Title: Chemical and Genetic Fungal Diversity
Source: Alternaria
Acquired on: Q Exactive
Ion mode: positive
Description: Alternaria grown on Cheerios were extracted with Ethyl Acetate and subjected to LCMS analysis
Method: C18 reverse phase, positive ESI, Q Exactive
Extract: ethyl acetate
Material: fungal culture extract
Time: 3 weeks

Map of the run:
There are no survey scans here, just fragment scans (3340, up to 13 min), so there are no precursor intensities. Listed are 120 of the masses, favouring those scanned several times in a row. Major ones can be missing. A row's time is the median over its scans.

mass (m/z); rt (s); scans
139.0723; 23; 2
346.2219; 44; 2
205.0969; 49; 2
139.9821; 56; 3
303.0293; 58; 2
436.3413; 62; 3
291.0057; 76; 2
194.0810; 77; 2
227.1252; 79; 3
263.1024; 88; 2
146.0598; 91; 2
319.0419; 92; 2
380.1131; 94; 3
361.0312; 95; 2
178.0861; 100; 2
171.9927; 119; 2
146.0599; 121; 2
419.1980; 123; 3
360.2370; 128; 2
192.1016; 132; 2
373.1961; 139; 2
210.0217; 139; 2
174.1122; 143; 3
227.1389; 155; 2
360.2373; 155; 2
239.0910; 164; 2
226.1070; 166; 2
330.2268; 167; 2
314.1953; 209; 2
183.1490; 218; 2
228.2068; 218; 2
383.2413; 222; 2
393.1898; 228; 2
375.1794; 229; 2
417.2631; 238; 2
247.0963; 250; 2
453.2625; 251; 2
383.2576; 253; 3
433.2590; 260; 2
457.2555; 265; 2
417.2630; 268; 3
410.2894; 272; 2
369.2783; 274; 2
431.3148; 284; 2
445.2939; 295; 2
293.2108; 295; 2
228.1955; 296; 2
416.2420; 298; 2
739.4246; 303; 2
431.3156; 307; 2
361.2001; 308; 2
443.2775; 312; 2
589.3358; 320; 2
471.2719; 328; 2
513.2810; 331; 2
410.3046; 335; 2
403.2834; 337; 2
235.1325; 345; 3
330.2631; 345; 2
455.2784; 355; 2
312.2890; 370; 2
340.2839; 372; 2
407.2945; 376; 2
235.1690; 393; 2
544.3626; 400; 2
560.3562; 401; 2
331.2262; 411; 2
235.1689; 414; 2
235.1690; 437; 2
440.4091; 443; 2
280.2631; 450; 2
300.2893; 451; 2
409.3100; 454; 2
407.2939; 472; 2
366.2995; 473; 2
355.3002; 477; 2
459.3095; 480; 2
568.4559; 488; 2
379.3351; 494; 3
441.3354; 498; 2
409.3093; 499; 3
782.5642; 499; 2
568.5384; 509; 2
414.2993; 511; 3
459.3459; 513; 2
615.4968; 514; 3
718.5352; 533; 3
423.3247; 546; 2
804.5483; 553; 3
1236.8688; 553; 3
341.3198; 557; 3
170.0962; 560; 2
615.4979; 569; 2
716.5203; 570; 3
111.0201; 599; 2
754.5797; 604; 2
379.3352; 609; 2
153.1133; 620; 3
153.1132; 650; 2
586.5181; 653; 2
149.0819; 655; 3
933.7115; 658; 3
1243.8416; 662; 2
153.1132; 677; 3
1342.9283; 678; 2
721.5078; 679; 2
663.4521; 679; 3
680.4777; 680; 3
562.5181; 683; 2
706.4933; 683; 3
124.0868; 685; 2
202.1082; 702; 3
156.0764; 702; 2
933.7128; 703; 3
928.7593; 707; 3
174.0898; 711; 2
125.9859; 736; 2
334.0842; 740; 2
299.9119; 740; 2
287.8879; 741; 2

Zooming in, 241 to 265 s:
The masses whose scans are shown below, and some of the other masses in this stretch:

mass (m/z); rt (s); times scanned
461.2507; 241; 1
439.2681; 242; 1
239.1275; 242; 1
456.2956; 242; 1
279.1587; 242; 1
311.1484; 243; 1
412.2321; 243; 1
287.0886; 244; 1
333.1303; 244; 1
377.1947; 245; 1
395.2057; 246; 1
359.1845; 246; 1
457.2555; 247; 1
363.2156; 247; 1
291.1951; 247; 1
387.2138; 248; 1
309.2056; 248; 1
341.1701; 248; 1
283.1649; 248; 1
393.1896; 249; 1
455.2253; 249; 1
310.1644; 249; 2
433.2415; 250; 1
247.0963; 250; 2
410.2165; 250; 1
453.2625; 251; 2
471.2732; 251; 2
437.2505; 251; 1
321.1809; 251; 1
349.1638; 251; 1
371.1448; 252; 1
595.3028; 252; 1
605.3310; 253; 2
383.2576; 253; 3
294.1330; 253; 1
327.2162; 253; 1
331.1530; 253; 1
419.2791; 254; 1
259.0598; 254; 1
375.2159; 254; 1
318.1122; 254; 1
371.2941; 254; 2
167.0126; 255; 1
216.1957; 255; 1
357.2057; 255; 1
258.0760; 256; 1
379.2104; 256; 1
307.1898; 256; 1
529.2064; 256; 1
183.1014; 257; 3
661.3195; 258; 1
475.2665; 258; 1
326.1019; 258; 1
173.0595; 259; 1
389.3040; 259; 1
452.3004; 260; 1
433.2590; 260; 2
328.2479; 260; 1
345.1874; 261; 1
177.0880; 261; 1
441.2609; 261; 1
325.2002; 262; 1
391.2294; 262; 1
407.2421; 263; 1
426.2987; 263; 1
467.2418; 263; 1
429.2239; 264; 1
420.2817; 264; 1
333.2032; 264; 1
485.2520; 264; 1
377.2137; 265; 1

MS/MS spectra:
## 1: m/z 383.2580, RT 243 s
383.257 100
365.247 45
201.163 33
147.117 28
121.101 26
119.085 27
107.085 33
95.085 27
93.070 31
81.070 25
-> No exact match. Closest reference: 9-acetyl-17-hydroxy-10,14-dimethyl-20-oxahexacyclo[11.9.0.0<2,10>.0<4,9>.0<14, 19>.0<19,21>]docosane, CC(=O)C12CCCCC1CC1C3CC4OC45CC(O)CCC5(C)C3CCC12C ([M+H-H2O]+ 369.2788), shifted by +13.9793 (+O -H2). That gives C25H35O3+. Treat the relationship as a lead only.
Assigned peaks: 81.070 C6H9+ | 93.070 C7H9+ | 95.085 C7H11+ | 107.085 C8H11+ | 119.085 C9H11+ | 147.117 C11H15+ | 201.163 C15H21+ loss of C10H14O3 | 365.247 C25H33O2+ loss of H2O | 383.257 C25H35O3+ (precursor)

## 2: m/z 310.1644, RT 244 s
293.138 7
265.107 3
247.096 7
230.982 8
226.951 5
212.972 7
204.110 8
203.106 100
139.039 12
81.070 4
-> C16H24NO5+; most likely C16H20O5 as [M+NH4]+. No structure assigned. (p = 0.92).
Assigned peaks: 139.039 C7H7O3+ loss of C9H17NO2 | 203.106 C13H15O2+ loss of C3H9NO3 | 247.096 C14H15O4+ | 293.138 C16H21O5+ loss of NH3

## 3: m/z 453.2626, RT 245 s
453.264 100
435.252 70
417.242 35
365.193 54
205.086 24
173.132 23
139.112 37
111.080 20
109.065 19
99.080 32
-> Ion formula C28H37O5+; adduct and structure open. (p = 1.00).
Assigned peaks: 99.080 C6H11O+ | 109.065 C7H9O+ | 111.080 C7H11O+ | 139.112 C9H15O+ | 173.132 C13H17+ | 205.086 C12H13O3+ | 417.242 C28H33O3+ loss of 2 H2O | 435.252 C28H35O4+ loss of H2O | 453.264 C28H37O5+ (precursor)

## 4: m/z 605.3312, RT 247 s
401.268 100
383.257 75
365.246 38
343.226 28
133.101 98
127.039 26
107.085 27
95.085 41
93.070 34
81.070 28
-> C33H49O10+; most likely C33H48O10 as [M+H]+. No structure assigned. (p = 0.97).
Assigned peaks: 81.070 C6H9+ | 93.070 C7H9+ | 95.085 C7H11+ | 107.085 C8H11+ | 127.039 C6H7O3+ | 133.101 C10H13+ | 343.226 C22H31O3+ | 365.246 C25H33O2+ | 383.257 C25H35O3+ | 401.268 C25H37O4+

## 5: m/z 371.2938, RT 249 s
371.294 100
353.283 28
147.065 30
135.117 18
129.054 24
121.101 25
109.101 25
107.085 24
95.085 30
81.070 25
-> Ion formula C25H39O2+; adduct and structure open. (p = 1.00).
Assigned peaks: 81.070 C6H9+ | 95.085 C7H11+ | 107.085 C8H11+ | 109.101 C8H13+ | 135.117 C10H15+ | 353.283 C25H37O+ loss of H2O | 371.294 C25H39O2+ (precursor)

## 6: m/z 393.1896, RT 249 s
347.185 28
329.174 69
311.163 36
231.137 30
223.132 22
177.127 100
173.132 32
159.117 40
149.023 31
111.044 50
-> Ion formula C21H29O7+; adduct and structure open. (p = 1.00).
Assigned peaks: 111.044 C6H7O2+ | 149.023 C8H5O3+ | 159.117 C12H15+ | 173.132 C13H17+ | 177.127 C12H17O+ | 223.132 C13H19O3+ loss of C8H10O4 | 231.137 C15H19O2+ loss of C6H10O5 | 311.163 C20H23O3+ | 329.174 C20H25O4+ loss of CH2O2 + H2O | 347.185 C20H27O5+ loss of CH2O2

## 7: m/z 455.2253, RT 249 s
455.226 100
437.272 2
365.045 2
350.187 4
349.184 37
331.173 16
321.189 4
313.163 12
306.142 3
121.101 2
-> C22H32N4NaO5+; most likely C22H32N4O5 as [M+Na]+. No structure assigned. (p = 0.81).
Possible structures for C22H32N4O5 [M+Na]+ (probability): 0.51 CC(C)CC1NC(=O)C(C)N(C)C(=O)CNC(=O)C(C(O)c2ccccc2)N(C)C1=O | 0.49 other
Assigned peaks: 306.142 C13H21N3NaO4+ loss of C9H11NO | 313.163 C15H22N4NaO2+ loss of C7H10O3 | 321.189 C14H26N4NaO3+ loss of C8H6O2 | 331.173 C15H24N4NaO3+ loss of C7H8O2 | 349.184 C15H26N4NaO4+ loss of C7H6O | 455.226 C22H32N4NaO5+ (precursor)

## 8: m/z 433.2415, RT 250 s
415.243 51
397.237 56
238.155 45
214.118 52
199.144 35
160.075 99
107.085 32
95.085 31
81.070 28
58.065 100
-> By mass alone: 107.085 C8H11+, 95.085 C7H11+, 81.070 C6H9+, 58.065 C3H8N+. No formula scored well. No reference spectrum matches.

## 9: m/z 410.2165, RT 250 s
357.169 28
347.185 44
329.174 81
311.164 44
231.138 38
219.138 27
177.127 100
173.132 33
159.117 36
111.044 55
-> C21H32NO7+; most likely C21H28O7 as [M+NH4]+. No structure assigned. (p = 1.00).
Assigned peaks: 111.044 C6H7O2+ | 159.117 C12H15+ | 173.132 C13H17+ | 177.127 C12H17O+ | 219.138 C14H19O2+ loss of C7H13NO5 | 231.138 C15H19O2+ loss of C6H13NO5 | 311.164 C20H23O3+ | 329.174 C20H25O4+ | 347.185 C20H27O5+ loss of CH5NO2 | 357.169 C21H25O5+ loss of 2 H2O + NH3

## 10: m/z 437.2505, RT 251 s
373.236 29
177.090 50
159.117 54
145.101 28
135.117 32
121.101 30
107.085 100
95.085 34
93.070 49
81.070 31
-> By mass alone: 159.117 C12H15+, 145.101 C11H13+, 135.117 C10H15+, 107.085 C8H11+, 95.085 C7H11+, 93.070 C7H9+, 81.070 C6H9+. No formula scored well. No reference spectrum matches.

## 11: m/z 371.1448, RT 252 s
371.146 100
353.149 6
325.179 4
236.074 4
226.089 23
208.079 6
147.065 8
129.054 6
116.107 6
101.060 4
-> Ion formula C19H24NaO6+; adduct and structure open. A better scan would help confirm this.

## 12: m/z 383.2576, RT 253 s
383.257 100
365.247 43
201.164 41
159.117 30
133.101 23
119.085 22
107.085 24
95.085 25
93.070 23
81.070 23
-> Best ion formula, uncertain: C25H35O3+. (p = 0.81).
Assigned peaks: 81.070 C6H9+ | 93.070 C7H9+ | 95.085 C7H11+ | 107.085 C8H11+ | 119.085 C9H11+ | 133.101 C10H13+ | 159.117 C12H15+ | 201.164 C15H21+ loss of C10H14O3 | 365.247 C25H33O2+ loss of H2O | 383.257 C25H35O3+ (precursor)

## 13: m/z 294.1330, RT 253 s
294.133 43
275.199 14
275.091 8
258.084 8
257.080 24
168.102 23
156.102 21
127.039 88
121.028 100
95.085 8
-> Best ion formula, uncertain: C15H20NO5+. A better scan would help confirm this. (p = 0.79).
Assigned peaks: 95.085 C7H11+ loss of C8H9NO5 | 121.028 C7H5O2+ loss of C8H15NO3 | 127.039 C6H7O3+ loss of C9H13NO2 | 156.102 C8H14NO2+ loss of C7H6O3 | 168.102 C9H14NO2+ loss of C6H6O3 | 294.133 C15H20NO5+ (precursor)

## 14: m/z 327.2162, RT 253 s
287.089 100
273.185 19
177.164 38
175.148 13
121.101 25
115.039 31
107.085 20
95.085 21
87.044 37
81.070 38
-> Losses from the precursor: 3 H2O to 273.185. By mass alone: 115.039 C5H7O3+, 107.085 C8H11+, 95.085 C7H11+, 87.044 C4H7O2+, 81.070 C6H9+. No formula scored well. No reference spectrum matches.

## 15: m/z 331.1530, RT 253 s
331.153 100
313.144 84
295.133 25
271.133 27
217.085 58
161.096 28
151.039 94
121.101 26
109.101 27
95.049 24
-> Ion formula C19H23O5+; adduct and structure open. (p = 0.99).
Assigned peaks: 95.049 C6H7O+ | 109.101 C8H13+ | 151.039 C8H7O3+ loss of C11H16O2 | 161.096 C11H13O+ loss of C8H10O4 | 217.085 C13H13O3+ loss of C6H10O2 | 271.133 C17H19O3+ loss of C2H4O2 | 295.133 C19H19O3+ loss of 2 H2O | 313.144 C19H21O4+ loss of H2O | 331.153 C19H23O5+ (precursor)

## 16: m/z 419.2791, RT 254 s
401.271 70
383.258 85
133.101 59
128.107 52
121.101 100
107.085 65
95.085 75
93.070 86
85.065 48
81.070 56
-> Losses from the precursor: 2 H2O to 383.258. By mass alone: 133.101 C10H13+, 128.107 C7H14NO+, 107.085 C8H11+, 95.085 C7H11+, 93.070 C7H9+, 85.065 C5H9O+, 81.070 C6H9+. No formula scored well. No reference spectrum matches.

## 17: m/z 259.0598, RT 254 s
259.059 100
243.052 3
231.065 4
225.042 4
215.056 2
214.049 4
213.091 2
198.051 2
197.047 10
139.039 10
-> Best ion formula, uncertain: C14H11O5+. Possibly formed in the source.

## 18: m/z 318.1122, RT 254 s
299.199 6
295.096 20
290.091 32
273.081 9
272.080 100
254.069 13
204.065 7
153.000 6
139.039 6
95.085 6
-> By mass alone: 139.039 C7H7O3+, 95.085 C7H11+. No formula scored well. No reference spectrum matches.

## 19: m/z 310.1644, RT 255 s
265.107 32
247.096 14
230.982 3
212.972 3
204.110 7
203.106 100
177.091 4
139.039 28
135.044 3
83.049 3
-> C16H24NO5+; most likely C16H20O5 as [M+NH4]+. No structure assigned. (p = 0.86).
Assigned peaks: 139.039 C7H7O3+ loss of C9H17NO2 | 203.106 C13H15O2+ loss of C3H9NO3 | 247.096 C14H15O4+ | 265.107 C14H17O5+ loss of C2H7N

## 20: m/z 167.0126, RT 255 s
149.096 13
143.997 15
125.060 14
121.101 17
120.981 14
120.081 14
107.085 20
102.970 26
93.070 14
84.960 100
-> Likely calcium adduct ion: CaC5H7N2O2+. A better scan would help confirm this. (p = 0.74)

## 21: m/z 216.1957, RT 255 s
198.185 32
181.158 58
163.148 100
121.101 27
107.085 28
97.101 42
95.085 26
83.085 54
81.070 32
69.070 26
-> Ion formula C12H26NO2+; adduct and structure open. (p = 1.00).
Assigned peaks: 69.070 C5H9+ loss of C7H17NO2 | 81.070 C6H9+ | 83.085 C6H11+ loss of C6H15NO2 | 95.085 C7H11+ | 97.101 C7H13+ loss of C5H13NO2 | 107.085 C8H11+ | 163.148 C12H19+ loss of 2 H2O + NH3 | 181.158 C12H21O+ loss of H2O + NH3 | 198.185 C12H24NO+ loss of H2O

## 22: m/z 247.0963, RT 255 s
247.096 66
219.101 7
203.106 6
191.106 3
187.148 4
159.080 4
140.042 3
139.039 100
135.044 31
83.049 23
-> Ion formula C14H15O4+; adduct and structure open. (p = 1.00).
Assigned peaks: 83.049 C5H7O+ loss of C9H8O3 | 135.044 C8H7O2+ loss of C6H8O2 | 139.039 C7H7O3+ loss of C7H8O | 159.080 C11H11O+ loss of C3H4O3 | 203.106 C13H15O2+ loss of CO2 | 219.101 C13H15O3+ loss of CO | 247.096 C14H15O4+ (precursor)

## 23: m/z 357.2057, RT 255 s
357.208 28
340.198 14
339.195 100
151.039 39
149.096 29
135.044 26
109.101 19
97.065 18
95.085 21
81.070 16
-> Ion formula C22H29O4+; adduct and structure open. (p = 1.00).
Assigned peaks: 81.070 C6H9+ | 95.085 C7H11+ | 97.065 C6H9O+ | 109.101 C8H13+ | 135.044 C8H7O2+ | 149.096 C10H13O+ | 151.039 C8H7O3+ | 339.195 C22H27O3+ loss of H2O | 357.208 C22H29O4+ (precursor)

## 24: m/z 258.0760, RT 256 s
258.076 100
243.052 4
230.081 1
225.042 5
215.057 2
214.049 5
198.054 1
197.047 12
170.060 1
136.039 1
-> C14H12NO4+; most likely C14H11NO4 as [M+H]+. No structure assigned. (p = 0.98).
Possible structures for C14H11NO4 [M+H]+ (probability): 0.14 COc1ccc2c(c1OC)C(=O)c1c[nH]cc1C2=O (in silico) | 0.12 COc1ccc2c(c1OC)C(=CC#N)C=C(O)C2=O | 0.74 other
Assigned peaks: 136.039 C7H6NO2+ loss of C7H6O2 | 170.060 C11H8NO+ loss of C3H4O3 | 197.047 C12H7NO2+• | 214.049 C12H8NO3+ loss of C2H4O | 215.057 C12H9NO3+• | 225.042 C13H7NO3+• | 230.081 C13H12NO3+ loss of CO | 243.052 C13H9NO4+• | 258.076 C14H12NO4+ (precursor)

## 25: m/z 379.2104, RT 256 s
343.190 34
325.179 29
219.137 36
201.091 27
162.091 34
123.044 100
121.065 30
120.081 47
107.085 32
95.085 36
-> Losses from the precursor: 2 H2O to 343.190, 3 H2O to 325.179. By mass alone: 123.044 C7H7O2+, 121.065 C8H9O+, 120.081 C8H10N+, 107.085 C8H11+, 95.085 C7H11+. Commonly read as 120.081 (phenylalanine immonium), though other structures fit. No formula scored well. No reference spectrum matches.

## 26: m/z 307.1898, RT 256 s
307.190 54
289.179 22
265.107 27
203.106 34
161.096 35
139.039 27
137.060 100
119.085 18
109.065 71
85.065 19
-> Ion formula C18H27O4+; adduct and structure open. (p = 0.99).
Assigned peaks: 85.065 C5H9O+ | 109.065 C7H9O+ loss of C11H18O3 | 119.085 C9H11+ loss of C9H16O4 | 137.060 C8H9O2+ loss of C10H18O2 | 139.039 C7H7O3+ loss of C11H20O | 161.096 C11H13O+ loss of C7H14O3 | 203.106 C13H15O2+ loss of C5H12O2 | 289.179 C18H25O3+ loss of H2O | 307.190 C18H27O4+ (precursor)

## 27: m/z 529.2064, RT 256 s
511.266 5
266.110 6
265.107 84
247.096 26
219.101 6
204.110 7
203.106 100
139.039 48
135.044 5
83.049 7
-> Ion formula C28H33O10+; adduct and structure open. (p = 0.99).
Assigned peaks: 83.049 C5H7O+ | 135.044 C8H7O2+ | 139.039 C7H7O3+ | 203.106 C13H15O2+ | 219.101 C13H15O3+ | 247.096 C14H15O4+ | 265.107 C14H17O5+

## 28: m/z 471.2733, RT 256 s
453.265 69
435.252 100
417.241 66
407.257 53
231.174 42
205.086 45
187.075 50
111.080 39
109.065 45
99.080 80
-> Ion formula C28H39O6+; adduct and structure open. (p = 1.00).
Assigned peaks: 99.080 C6H11O+ | 109.065 C7H9O+ | 111.080 C7H11O+ | 187.075 C12H11O2+ | 205.086 C12H13O3+ | 231.174 C16H23O+ | 407.257 C27H35O3+ loss of CH2O2 + H2O | 417.241 C28H33O3+ loss of 3 H2O | 435.252 C28H35O4+ loss of 2 H2O

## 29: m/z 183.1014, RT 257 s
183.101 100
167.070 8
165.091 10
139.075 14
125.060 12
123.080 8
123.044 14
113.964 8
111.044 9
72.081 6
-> C10H15O3+; most likely C10H14O3 as [M+H]+. No structure assigned. (p = 0.87).
Assigned peaks: 111.044 C6H7O2+ loss of C4H8O | 123.044 C7H7O2+ loss of C3H8O | 123.080 C8H11O+ loss of C2H4O2 | 125.060 C7H9O2+ loss of C3H6O | 139.075 C8H11O2+ loss of C2H4O | 165.091 C10H13O2+ loss of H2O | 167.070 C9H11O3+ loss of CH4 | 183.101 C10H15O3+ (precursor)

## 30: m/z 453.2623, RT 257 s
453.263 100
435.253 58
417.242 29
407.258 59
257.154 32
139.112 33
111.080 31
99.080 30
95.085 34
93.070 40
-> Ion formula C28H37O5+; adduct and structure open. (p = 1.00).
Assigned peaks: 93.070 C7H9+ | 95.085 C7H11+ | 99.080 C6H11O+ | 111.080 C7H11O+ | 139.112 C9H15O+ | 257.154 C17H21O2+ loss of C11H16O3 | 407.258 C27H35O3+ loss of CH2O2 | 417.242 C28H33O3+ loss of 2 H2O | 435.253 C28H35O4+ loss of H2O | 453.263 C28H37O5+ (precursor)

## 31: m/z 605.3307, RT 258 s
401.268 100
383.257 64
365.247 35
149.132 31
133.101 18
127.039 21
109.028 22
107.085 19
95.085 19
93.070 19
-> C33H49O10+; most likely C33H48O10 as [M+H]+. No structure assigned. (p = 0.97).
Assigned peaks: 93.070 C7H9+ | 95.085 C7H11+ | 107.085 C8H11+ | 109.028 C6H5O2+ | 127.039 C6H7O3+ | 133.101 C10H13+ | 149.132 C11H17+ | 365.247 C25H33O2+ | 383.257 C25H35O3+ | 401.268 C25H37O4+

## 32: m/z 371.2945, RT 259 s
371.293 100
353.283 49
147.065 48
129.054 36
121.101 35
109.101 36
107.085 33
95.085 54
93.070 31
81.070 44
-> Ion formula C25H39O2+; adduct and structure open. (p = 1.00).
Assigned peaks: 81.070 C6H9+ | 93.070 C7H9+ | 95.085 C7H11+ | 107.085 C8H11+ | 109.101 C8H13+ | 353.283 C25H37O+ loss of H2O | 371.293 C25H39O2+ (precursor)

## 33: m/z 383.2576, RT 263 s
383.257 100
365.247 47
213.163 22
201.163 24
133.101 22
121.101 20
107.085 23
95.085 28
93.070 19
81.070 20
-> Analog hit: terpestacin | CC1=CCC2(C)C(=O)C(O)=C(C(C)CO)C2CC=C(C)C(O)CCC(C)=CCC1 | [M+H-H2O]+ | delta -2.0157 | -H2. Ion formula C25H35O3+. The scaffold is a hypothesis.
Assigned peaks: 81.070 C6H9+ | 93.070 C7H9+ | 95.085 C7H11+ | 107.085 C8H11+ | 133.101 C10H13+ | 201.163 C15H21+ loss of C10H14O3 | 213.163 C16H21+ loss of C9H14O3 | 365.247 C25H33O2+ loss of H2O | 383.257 C25H35O3+ (precursor)

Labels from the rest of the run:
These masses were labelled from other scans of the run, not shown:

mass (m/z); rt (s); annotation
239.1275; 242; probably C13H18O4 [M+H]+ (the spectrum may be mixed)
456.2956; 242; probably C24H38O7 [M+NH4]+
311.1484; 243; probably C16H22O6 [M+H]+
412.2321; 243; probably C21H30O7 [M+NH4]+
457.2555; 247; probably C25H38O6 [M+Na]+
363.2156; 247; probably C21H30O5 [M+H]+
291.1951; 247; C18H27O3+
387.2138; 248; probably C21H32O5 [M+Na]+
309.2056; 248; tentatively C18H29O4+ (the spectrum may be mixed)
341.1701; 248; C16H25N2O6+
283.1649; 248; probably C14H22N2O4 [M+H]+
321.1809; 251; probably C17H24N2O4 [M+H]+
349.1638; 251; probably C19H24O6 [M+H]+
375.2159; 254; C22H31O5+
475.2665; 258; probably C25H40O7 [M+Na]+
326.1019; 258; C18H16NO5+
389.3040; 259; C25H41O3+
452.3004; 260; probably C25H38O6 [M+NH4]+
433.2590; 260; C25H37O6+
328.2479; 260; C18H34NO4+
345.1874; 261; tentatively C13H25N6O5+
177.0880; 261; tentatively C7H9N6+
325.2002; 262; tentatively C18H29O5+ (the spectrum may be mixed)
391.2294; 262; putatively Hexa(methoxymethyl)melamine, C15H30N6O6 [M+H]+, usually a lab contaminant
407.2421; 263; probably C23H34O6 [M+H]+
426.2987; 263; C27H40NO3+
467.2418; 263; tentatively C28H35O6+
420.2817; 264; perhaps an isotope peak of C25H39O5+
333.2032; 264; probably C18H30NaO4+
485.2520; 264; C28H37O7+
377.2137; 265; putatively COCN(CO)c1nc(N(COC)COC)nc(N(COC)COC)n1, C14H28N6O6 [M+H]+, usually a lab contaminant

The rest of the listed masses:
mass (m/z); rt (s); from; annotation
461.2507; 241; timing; probably [M+Na]+ of the molecule that gives 456.2956 (C24H38O7)
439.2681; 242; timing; probably [M+H]+ of the molecule that gives 456.2956 (C24H38O7)
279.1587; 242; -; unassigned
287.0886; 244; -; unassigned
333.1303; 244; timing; probably [M+Na]+ of the molecule that gives 311.1484 (C16H22O6)
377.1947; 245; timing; probably [M+H-H2O]+ of the molecule that gives 412.2321 (C21H30O7)
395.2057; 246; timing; probably [M+H]+ of the molecule that gives 412.2321 (C21H30O7)
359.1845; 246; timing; probably [M+H-2H2O]+ of the molecule that gives 412.2321 (C21H30O7)
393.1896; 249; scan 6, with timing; probably [M+H]+ of the molecule that gives 410.2165 (C21H28O7)
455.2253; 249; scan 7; probably C22H32N4O5 [M+Na]+
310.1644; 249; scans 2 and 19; probably C16H20O5 [M+NH4]+
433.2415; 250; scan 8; unassigned
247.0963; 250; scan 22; C14H15O4+
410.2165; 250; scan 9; probably C21H28O7 [M+NH4]+
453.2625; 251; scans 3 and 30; C28H37O5+
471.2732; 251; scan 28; C28H39O6+
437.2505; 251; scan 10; unassigned
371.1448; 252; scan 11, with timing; probably [M+Na]+ of the molecule that gives 349.1638 (C19H24O6)
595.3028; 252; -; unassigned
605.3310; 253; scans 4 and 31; probably C33H48O10 [M+H]+
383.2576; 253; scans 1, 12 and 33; C25H35O3+
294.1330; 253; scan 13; tentatively C15H20NO5+
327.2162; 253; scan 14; unassigned
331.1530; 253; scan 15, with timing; probably [M+H-H2O]+ of the molecule that gives 349.1638 (C19H24O6)
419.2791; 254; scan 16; unassigned
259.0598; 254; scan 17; tentatively C14H11O5+
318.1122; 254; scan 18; unassigned
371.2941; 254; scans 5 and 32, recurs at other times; C25H39O2+ (perhaps background, or a peak's tail)
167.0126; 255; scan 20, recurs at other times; probably a calcium adduct ion (perhaps background, or a peak's tail)
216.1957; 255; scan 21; C12H26NO2+
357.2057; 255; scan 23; C22H29O4+
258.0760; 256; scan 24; probably C14H11NO4 [M+H]+
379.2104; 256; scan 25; unassigned
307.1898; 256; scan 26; C18H27O4+
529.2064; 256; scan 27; C28H33O10+
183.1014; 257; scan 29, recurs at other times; probably C10H14O3 [M+H]+ (perhaps background, or a peak's tail)
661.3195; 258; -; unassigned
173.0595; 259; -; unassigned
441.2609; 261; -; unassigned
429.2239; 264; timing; probably [M+Na]+ of the molecule that gives 407.2421 (C23H34O6)

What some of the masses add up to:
- At 242 s, 3 masses probably come from one molecule, C24H38O7: 456.2956 [M+NH4]+, 439.2681 [M+H]+ and 461.2507 [M+Na]+.
- At 243 s, 2 masses probably come from one molecule, C16H22O6: 311.1484 [M+H]+ and 333.1303 [M+Na]+.
- At 243 s, 4 masses probably come from one molecule, C21H30O7: 412.2321 [M+NH4]+, 395.2057 [M+H]+, 377.1947 [M+H-H2O]+ and 359.1845 [M+H-2H2O]+.
- At 250 s, 2 masses probably come from one molecule, C21H28O7: 410.2165 [M+NH4]+ and 393.1896 [M+H]+.
- At 251 s, 3 masses probably come from one molecule, C19H24O6: 349.1638 [M+H]+, 371.1448 [M+Na]+ and 331.1530 [M+H-H2O]+.
- At 263 s, 2 masses probably come from one molecule, C23H34O6: 407.2421 [M+H]+ and 429.2239 [M+Na]+.